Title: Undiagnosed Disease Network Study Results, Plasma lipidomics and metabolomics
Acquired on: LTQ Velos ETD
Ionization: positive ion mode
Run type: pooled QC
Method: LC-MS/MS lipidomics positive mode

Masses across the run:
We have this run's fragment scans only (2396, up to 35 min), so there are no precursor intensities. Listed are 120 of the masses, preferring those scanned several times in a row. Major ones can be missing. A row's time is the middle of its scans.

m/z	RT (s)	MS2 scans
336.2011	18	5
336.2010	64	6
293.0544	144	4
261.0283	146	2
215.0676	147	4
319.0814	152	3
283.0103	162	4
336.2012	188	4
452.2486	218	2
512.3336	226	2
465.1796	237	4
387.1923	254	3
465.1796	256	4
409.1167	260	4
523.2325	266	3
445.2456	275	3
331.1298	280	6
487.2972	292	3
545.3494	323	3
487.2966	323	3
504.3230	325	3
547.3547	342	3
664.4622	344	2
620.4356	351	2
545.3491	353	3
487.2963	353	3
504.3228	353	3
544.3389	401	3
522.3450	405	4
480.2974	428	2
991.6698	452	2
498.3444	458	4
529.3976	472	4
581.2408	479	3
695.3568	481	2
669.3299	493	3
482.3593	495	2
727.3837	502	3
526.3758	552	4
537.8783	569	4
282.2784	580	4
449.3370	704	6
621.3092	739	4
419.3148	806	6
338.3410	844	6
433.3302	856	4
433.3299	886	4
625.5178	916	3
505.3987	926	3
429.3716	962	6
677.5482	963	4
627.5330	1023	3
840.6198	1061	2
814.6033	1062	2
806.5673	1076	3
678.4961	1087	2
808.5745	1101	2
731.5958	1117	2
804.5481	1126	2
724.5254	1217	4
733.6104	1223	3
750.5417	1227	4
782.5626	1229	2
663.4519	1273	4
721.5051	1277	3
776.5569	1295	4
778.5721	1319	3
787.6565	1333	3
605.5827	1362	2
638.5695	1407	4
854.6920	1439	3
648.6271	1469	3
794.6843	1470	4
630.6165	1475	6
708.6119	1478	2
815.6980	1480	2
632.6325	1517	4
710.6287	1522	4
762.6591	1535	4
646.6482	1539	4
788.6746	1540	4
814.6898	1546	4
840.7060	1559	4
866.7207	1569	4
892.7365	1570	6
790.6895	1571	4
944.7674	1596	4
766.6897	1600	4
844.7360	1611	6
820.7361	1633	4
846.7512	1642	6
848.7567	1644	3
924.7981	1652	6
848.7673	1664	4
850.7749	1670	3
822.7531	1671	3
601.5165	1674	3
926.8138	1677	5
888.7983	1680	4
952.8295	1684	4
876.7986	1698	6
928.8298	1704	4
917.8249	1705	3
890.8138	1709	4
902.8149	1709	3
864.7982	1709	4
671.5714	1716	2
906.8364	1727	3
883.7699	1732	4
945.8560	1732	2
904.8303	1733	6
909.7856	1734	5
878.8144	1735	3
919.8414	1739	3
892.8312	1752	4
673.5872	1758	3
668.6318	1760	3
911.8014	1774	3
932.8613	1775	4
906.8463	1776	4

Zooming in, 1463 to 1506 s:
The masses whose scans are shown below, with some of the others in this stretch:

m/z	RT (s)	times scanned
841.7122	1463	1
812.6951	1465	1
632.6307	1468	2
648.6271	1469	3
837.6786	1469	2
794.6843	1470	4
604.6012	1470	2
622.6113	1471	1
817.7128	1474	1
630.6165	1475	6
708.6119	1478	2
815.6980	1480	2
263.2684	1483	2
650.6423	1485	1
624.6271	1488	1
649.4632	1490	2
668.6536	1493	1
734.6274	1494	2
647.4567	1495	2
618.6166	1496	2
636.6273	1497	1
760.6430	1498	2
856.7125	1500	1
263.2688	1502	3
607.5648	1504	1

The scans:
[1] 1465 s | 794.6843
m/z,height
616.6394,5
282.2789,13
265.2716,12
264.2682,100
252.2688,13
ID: C48H92NO7+; most likely C48H93NO8 as [M+H-H2O]+. No structure assigned. Likely class: Sphingolipids.
Annotated peaks:
252.2688 C17H34N+
264.2682 C18H34N+
282.2789 C18H36NO+
616.6394 C42H82NO+

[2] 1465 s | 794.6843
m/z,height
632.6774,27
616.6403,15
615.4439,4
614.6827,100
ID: Ion formula C48H92NO7+; adduct and structure open. This scan alone may not settle the call.

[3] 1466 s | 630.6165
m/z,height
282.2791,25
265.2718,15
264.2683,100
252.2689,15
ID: Cer 18:1;O2/24:1, C42H81NO3, [M+H-H2O]+; ceramide by its class-specific fragments.
Annotated peaks:
252.2689 C17H34N+
264.2683 C18H34N+
282.2791 C18H36NO+

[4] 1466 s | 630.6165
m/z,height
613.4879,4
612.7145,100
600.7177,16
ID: Ion formula C42H80NO2+; adduct and structure open. This scan alone may not settle the call. Much of the strong signal is not assigned to this ion.

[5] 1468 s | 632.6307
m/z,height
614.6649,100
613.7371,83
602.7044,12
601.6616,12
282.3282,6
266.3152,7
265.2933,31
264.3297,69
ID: Ion formula C42H82NO2+; adduct and structure open. This scan alone may not settle the call. Much of the strong signal is not assigned to this ion.

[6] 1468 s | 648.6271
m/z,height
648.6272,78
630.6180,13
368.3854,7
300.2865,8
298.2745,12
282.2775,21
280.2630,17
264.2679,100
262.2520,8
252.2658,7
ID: [M+H]+ of Cer 18:1;O2/24:1, C42H81NO3 (rule-based lipid annotation).
Annotated peaks:
262.2520 C18H32N+
264.2679 C18H34N+
280.2630 C18H34NO+
282.2775 C18H36NO+
298.2745 C18H36NO2+
630.6180 C42H80NO2+ loss of H2O
648.6272 precursor

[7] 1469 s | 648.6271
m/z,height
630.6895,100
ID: Ion formula C42H82NO3+; adduct and structure open. This scan alone may not settle the call. Much of the strong signal is not assigned to this ion.

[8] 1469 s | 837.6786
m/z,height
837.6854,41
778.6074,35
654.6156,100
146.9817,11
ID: Probably SM 42:1;O2, C47H95N2O6P, as [M+Na]+.
Annotated peaks:
146.9817 C2H5NaO4P+
778.6074 C44H86NNaO6P+ loss of C3H9N
837.6854 precursor

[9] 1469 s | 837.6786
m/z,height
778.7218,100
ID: Ion formula C47H95N2NaO6P+; adduct and structure open. This ion alone may not settle the call. Much of the strong signal is not assigned to this ion.

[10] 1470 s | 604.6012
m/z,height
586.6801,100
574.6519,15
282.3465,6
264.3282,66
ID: Ion formula C40H78NO2+; adduct and structure open. This scan alone may not settle the call. Much of the strong signal is not assigned to this ion.

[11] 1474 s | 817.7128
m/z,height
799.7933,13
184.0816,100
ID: Tentative composition C47H98N2O6P+. This scan alone may not settle the call.

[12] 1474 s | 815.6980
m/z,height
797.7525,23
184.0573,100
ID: Tentative composition C47H96N2O6P+. Much of the strong signal is not assigned to this ion.

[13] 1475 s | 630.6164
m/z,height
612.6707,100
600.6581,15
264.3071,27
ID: Ion formula C42H80NO2+; adduct and structure open. This scan alone may not settle the call. Much of the strong signal is not assigned to this ion.

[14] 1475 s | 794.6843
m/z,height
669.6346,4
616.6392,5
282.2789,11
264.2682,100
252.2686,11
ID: C48H92NO7+; most likely C48H93NO8 as [M+H-H2O]+. No structure assigned.
Annotated peaks:
252.2686 C17H34N+
264.2682 C18H34N+
282.2789 C18H36NO+
616.6392 C42H82NO+

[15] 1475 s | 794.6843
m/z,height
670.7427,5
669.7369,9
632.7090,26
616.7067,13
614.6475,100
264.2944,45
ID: Ion formula C48H92NO7+; adduct and structure open. This scan alone may not settle the call.

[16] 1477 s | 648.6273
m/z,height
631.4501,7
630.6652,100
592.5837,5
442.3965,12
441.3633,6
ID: Ion formula C42H82NO3+; adduct and structure open. This scan alone may not settle the call.

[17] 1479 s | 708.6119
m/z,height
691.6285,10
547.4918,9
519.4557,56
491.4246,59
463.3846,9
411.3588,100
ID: Tentative composition C43H82NO6+. This scan alone may not settle the call. Much of the strong signal is not assigned to this ion.

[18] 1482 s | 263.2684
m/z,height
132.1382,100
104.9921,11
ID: Tentative composition C14H35N2O2+.
Annotated peaks:
132.1382 C7H18NO+

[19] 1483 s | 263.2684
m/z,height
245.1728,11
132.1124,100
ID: Tentative composition C14H35N2O2+. This scan alone may not settle the call. Much of the strong signal is not assigned to this ion.

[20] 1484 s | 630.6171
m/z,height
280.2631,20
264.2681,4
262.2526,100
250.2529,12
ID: Ion formula C42H80NO2+; adduct and structure open.
Annotated peaks:
250.2529 C17H32N+
262.2526 C18H32N+
264.2681 C18H34N+
280.2631 C18H34NO+

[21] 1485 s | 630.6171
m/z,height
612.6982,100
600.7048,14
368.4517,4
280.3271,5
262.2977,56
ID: Tentative composition C42H80NO2+. This scan alone may not settle the call. Much of the strong signal is not assigned to this ion.

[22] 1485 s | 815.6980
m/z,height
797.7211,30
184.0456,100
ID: Tentative composition C47H96N2O6P+. This scan alone may not settle the call. Much of the strong signal is not assigned to this ion.

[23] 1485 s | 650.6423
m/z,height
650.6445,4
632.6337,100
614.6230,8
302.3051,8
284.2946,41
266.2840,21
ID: A weak lead: Cer 42:1;O2, C42H83NO3, [M+H]+.
Annotated peaks:
266.2840 C18H36N+
284.2946 C18H38NO+
302.3051 C18H40NO2+
614.6230 C42H80NO+ loss of 2 H2O
632.6337 C42H82NO2+ loss of H2O
650.6445 precursor

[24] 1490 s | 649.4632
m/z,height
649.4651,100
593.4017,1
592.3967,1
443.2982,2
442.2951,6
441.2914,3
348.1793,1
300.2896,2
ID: Tentative composition C42H64O3P+. The selected precursor is its M+2 isotope peak.

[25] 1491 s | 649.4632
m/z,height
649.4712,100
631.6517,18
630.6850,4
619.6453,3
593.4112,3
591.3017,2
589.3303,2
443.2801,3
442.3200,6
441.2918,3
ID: Tentative composition C42H64O3P+. The selected precursor is its M+2 isotope peak.

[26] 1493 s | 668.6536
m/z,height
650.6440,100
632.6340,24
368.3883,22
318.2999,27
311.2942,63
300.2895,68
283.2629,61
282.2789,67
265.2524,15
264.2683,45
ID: Probably Cer 42:0;O3, C42H85NO4, as [M+H]+.
Annotated peaks:
264.2683 C18H34N+
265.2524 C18H33O+
282.2789 C18H36NO+
283.2629 C18H35O2+
300.2895 C18H38NO2+
311.2942 C20H39O2+
318.2999 C18H40NO3+
368.3883 C24H50NO+
632.6340 C42H82NO2+ loss of 2 H2O
650.6440 C42H84NO3+ loss of H2O

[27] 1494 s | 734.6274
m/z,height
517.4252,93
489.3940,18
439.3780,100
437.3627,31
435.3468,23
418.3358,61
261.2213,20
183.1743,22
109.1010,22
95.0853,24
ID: Lipid: TG 42:3 (C45H80O6, [M+NH4]+).
Annotated peaks:
95.0853 C7H11+
109.1010 C8H13+
183.1743 C12H23O+
261.2213 C18H29O+
435.3468 C27H47O4+
437.3627 C27H49O4+
439.3780 C27H51O4+
489.3940 C31H53O4+
517.4252 C33H57O4+

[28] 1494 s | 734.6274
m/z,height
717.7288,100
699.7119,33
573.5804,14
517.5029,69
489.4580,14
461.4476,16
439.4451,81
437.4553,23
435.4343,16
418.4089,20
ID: Ion formula C45H84NO6+; adduct and structure open. This scan alone may not settle the call. Much of the strong signal is not assigned to this ion.

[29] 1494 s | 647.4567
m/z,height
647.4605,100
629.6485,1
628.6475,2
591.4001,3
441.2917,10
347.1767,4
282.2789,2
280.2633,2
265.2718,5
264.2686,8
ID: Ion formula C42H64O3P+; adduct and structure open. This scan alone may not settle the call.

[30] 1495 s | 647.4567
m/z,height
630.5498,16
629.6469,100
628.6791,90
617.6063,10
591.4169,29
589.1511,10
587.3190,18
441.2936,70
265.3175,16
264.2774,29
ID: Tentative composition C42H64O3P+. This scan alone may not settle the call.

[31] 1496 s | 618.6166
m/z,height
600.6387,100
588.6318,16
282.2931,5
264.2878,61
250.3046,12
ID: Tentative composition C41H80NO2+. This scan alone may not settle the call. Much of the strong signal is not assigned to this ion.

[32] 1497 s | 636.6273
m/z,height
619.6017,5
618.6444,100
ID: Tentative composition C41H82NO3+. This ion alone may not settle the call. Much of the strong signal is not assigned to this ion.

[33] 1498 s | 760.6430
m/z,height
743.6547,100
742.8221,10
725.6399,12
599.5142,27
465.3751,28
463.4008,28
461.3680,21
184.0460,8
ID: Ion formula C47H86NO6+; adduct and structure open. This scan alone may not settle the call. Much of the strong signal is not assigned to this ion.

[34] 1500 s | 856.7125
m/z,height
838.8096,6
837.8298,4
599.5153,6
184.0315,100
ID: Probably PC O-42:2, C50H98NO7P, as [M+H]+. This scan alone may not settle the call.
Annotated peaks:
599.5153 C36H72O4P+

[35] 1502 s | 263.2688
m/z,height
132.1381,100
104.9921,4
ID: Tentative composition C14H35N2O2+.
Annotated peaks:
132.1381 C7H18NO+

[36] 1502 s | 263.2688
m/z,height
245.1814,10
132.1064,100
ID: Tentative composition C14H35N2O2+. This scan alone may not settle the call. Much of the strong signal is not assigned to this ion.

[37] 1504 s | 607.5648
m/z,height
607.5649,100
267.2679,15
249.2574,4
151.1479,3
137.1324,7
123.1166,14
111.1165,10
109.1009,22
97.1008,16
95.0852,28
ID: Ion formula C39H75O4+; adduct and structure open.
Annotated peaks:
95.0852 C7H11+
97.1008 C7H13+
109.1009 C8H13+
111.1165 C8H15+
123.1166 C9H15+
137.1324 C10H17+
151.1479 C11H19+
249.2574 C18H33+
267.2679 C18H35O+
607.5649 precursor

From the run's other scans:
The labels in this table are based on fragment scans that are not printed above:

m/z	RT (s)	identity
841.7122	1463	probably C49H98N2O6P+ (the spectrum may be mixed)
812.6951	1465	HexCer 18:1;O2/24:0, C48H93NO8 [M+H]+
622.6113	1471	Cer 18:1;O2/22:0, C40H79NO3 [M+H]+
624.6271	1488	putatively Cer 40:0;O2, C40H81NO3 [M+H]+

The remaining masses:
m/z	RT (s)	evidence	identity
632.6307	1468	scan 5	probably C42H82NO2+ (the spectrum may be mixed)
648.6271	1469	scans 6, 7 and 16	Cer 18:1;O2/24:1, C42H81NO3 [M+H]+
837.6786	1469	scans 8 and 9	likely SM 42:1;O2, C47H95N2O6P [M+Na]+
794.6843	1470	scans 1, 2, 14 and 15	probably C48H93NO8 [M+H-H2O]+
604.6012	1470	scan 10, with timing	probably [M+H-H2O]+ of the molecule that gives 622.6113 (Cer 18:1;O2/22:0)
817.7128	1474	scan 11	tentatively C47H98N2O6P+
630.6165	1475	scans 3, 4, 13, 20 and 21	Cer 18:1;O2/24:1, C42H81NO3 [M+H-H2O]+
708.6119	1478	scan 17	tentatively C43H82NO6+ (the spectrum may be mixed)
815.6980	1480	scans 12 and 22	tentatively C47H96N2O6P+ (the spectrum may be mixed)
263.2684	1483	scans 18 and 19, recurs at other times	tentatively C14H35N2O2+ (perhaps background, or a peak's tail)
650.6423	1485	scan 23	tentatively Cer 42:1;O2, C42H83NO3 [M+H]+
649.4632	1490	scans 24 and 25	perhaps an isotope peak of C42H64O3P+
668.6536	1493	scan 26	likely Cer 42:0;O3, C42H85NO4 [M+H]+
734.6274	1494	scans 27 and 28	TG 42:3, C45H80O6 [M+NH4]+
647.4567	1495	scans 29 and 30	probably C42H64O3P+
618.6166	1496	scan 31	tentatively C41H80NO2+ (the spectrum may be mixed)
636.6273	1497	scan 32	tentatively C41H82NO3+ (the spectrum may be mixed)
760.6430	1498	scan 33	probably C47H86NO6+ (the spectrum may be mixed)
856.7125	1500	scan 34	likely PC O-42:2, C50H98NO7P [M+H]+
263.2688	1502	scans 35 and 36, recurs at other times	tentatively C14H35N2O2+ (perhaps background, or a peak's tail)
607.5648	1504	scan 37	C39H75O4+

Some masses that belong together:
- At 1471 s, 2 masses probably come from one molecule, Cer 18:1;O2/22:0 (C40H79NO3): 622.6113 [M+H]+ and 604.6012 [M+H-H2O]+.